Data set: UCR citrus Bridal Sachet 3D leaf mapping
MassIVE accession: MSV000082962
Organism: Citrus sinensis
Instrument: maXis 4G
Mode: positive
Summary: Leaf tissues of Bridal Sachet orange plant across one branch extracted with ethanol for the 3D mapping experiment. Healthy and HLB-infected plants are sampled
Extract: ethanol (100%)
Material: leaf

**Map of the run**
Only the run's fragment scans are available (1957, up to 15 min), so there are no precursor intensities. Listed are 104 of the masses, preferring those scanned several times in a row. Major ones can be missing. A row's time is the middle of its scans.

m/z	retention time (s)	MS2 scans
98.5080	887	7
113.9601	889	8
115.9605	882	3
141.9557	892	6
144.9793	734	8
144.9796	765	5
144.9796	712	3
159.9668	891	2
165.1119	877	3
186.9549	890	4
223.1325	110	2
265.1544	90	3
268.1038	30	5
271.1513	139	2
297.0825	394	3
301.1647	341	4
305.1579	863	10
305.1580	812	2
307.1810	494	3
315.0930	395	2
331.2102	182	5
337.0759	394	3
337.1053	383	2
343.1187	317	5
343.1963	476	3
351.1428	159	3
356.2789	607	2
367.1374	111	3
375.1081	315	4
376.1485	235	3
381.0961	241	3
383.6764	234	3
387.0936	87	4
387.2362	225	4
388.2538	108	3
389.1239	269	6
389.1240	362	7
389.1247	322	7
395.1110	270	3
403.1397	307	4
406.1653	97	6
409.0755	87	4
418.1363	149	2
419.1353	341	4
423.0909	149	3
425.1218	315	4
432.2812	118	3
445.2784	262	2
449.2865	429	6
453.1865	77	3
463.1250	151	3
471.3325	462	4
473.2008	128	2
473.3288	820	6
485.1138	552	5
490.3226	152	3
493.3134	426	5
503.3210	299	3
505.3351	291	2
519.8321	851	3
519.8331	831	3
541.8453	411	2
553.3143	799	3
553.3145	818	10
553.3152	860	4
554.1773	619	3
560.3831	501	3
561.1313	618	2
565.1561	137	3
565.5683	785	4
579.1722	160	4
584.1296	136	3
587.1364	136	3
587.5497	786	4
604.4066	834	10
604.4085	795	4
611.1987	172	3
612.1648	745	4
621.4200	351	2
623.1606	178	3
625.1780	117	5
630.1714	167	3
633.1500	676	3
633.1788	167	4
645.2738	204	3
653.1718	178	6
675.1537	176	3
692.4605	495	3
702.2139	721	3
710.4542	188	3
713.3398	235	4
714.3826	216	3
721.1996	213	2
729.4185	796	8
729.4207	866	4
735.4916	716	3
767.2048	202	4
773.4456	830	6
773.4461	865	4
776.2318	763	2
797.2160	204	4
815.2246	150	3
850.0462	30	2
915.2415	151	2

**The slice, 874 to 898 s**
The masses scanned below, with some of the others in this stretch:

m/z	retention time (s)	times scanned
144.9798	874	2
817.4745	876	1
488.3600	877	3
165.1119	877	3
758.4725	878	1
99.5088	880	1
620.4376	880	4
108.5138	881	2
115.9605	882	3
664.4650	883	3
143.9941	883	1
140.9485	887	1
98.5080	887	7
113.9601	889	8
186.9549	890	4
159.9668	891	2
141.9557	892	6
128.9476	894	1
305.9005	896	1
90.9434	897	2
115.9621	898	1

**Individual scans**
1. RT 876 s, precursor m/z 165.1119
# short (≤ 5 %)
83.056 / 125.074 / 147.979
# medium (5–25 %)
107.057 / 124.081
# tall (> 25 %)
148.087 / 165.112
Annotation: The ion is C8H13N4+. This scan alone may not settle the call.
Structure candidates for C8H12N4 [M+H]+, most likely first: N'-(2,6-dimethylpyrimidin-4-yl)ethanimidamide, CC(N)=Nc1cc(C)nc(C)n1: 0.05 | CC1=NC(C)=NC(C)=NC(C)=N1 (in silico): 0.05 | N'-(4,6-dimethylpyrimidin-2-yl)ethanimidamide, CC(N)=Nc1nc(C)cc(C)n1: 0.05 | something else: 0.85
Fragment ions: 165.112: C8H13N4+ precursor | 148.087: C8H10N3+ (NH3 lost)

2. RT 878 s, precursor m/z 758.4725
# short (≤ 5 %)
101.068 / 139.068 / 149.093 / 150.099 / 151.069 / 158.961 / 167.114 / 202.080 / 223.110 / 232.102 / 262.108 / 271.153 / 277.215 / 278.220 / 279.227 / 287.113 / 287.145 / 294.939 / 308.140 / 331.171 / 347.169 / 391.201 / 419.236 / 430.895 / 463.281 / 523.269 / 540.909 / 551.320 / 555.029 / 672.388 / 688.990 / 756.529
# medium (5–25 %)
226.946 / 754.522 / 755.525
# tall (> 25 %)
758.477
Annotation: The ion is C32H72NO18+. This ion alone may not settle the call.

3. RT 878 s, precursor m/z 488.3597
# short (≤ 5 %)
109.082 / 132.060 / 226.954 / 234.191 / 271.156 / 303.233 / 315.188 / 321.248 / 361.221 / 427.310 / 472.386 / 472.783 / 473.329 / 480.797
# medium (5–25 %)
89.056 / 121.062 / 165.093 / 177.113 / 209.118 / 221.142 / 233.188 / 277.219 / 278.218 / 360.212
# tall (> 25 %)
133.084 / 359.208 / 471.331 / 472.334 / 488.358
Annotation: Likely CC(C)(C)CC(C)(C)c1ccc(OCCOCCOCCOCCOCCOCCO)cc1 (C26H46O7, [M+NH4]+). Class: Benzene and substituted derivatives.
Structure candidates for C26H46O7 [M+NH4]+, most likely first: CC(C)(C)CC(C)(C)c1ccc(OCCOCCOCCOCCOCCOCCO)cc1: 0.75 | something else: 0.25
Fragment ions: 488.358: C26H50NO7+ precursor | 471.331: C26H47O7+ (NH3 lost) | 359.208: C18H31O7+ (C8H19N lost) | 233.188: C16H25O+

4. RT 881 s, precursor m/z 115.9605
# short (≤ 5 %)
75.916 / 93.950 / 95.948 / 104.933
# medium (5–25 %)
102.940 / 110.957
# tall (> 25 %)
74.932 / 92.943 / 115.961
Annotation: Reads as inorganic or metal-containing ion.

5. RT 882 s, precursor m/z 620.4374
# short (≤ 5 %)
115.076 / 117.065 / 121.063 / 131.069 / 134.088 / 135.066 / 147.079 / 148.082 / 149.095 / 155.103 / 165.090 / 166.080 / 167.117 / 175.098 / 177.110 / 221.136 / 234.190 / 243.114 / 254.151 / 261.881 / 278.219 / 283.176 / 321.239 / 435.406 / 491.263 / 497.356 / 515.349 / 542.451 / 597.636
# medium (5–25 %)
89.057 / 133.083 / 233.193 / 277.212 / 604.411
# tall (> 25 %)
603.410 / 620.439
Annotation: [M+NH4]+ of C32H58O10; best candidate, uncertain: Igepal CA, CC(C)(C)CC(C)(C)c1ccc(OCCOCCOCCOCCOCCOCCOCCOCCOCCO)cc1.

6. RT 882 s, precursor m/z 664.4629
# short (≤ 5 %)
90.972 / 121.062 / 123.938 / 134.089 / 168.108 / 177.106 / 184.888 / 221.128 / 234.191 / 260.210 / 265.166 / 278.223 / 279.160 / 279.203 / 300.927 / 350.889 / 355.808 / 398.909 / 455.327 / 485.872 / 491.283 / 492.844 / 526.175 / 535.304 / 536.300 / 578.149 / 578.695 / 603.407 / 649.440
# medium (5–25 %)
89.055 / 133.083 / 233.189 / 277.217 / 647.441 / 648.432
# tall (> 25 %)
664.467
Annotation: Ion formula probably C34H66NO11+.

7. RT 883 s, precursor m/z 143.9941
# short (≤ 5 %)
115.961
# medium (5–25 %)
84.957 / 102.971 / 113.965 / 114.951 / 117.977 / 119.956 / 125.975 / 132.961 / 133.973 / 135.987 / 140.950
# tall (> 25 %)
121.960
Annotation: Reads as inorganic or metal-containing ion. This scan alone may not settle the call.

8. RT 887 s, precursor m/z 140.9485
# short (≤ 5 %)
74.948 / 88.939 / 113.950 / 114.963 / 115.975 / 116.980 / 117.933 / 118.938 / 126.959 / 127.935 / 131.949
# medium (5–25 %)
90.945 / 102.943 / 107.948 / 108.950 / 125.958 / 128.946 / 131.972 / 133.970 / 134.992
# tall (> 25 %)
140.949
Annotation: Reads as inorganic or metal-containing ion. This scan alone may not settle the call.

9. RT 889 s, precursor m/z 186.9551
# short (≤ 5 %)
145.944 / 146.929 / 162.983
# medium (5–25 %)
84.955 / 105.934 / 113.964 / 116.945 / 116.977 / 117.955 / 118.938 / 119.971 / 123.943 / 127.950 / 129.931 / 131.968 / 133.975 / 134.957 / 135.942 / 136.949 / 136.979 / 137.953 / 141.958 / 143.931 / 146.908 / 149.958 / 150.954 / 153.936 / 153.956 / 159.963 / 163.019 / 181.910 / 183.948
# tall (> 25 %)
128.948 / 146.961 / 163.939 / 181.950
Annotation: Reads as inorganic or metal-containing ion. This scan alone may not settle the call.

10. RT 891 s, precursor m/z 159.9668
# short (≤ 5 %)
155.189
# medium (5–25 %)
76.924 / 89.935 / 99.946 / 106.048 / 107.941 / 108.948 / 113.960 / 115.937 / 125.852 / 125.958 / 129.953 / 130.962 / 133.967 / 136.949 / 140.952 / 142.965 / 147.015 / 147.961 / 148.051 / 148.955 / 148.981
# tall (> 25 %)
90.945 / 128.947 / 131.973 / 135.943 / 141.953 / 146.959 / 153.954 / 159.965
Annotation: Reads as inorganic or metal-containing ion. This scan alone may not settle the call.

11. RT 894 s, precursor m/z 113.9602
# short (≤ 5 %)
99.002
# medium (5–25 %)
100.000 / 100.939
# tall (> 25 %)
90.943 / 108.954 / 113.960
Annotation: Reads as inorganic or metal-containing ion.

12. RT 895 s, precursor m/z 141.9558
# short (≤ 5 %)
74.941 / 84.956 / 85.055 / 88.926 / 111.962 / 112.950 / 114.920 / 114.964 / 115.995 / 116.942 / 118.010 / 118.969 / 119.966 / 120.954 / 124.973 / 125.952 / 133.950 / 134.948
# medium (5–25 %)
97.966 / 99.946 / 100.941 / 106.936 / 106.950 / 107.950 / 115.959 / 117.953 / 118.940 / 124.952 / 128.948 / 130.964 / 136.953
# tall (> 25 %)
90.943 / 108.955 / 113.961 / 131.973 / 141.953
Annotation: Reads as inorganic or metal-containing ion.

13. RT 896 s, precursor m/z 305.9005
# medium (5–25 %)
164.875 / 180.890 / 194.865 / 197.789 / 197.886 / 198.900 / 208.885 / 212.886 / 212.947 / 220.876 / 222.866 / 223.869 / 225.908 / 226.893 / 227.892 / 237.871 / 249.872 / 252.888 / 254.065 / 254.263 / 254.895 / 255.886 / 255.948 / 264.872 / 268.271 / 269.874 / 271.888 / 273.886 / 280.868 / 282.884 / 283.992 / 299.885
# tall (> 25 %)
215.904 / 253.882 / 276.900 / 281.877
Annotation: Reads as inorganic or metal-containing ion. This scan alone may not settle the call.

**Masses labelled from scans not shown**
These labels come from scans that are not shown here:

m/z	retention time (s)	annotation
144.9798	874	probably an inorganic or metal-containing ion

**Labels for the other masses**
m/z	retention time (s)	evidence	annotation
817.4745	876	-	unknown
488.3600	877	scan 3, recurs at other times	likely CC(C)(C)CC(C)(C)c1ccc(OCCOCCOCCOCCOCCOCCO)cc1, C26H46O7 [M+NH4]+, usually a lab contaminant (perhaps background, or a peak's tail)
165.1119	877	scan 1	probably C8H13N4+
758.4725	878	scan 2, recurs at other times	probably C32H72NO18+ (perhaps background, or a peak's tail)
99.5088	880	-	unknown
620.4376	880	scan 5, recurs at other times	tentatively Igepal CA, C32H58O10 [M+NH4]+, usually a lab contaminant (perhaps background, or a peak's tail)
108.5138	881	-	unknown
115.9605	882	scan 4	probably an inorganic or metal-containing ion
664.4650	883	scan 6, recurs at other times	tentatively C34H66NO11+ (perhaps background, or a peak's tail)
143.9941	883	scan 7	probably an inorganic or metal-containing ion
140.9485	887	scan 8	probably an inorganic or metal-containing ion
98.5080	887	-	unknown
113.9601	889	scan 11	probably an inorganic or metal-containing ion
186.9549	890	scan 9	probably an inorganic or metal-containing ion
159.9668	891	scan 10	probably an inorganic or metal-containing ion
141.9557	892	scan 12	probably an inorganic or metal-containing ion
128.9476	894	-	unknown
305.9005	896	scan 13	probably an inorganic or metal-containing ion
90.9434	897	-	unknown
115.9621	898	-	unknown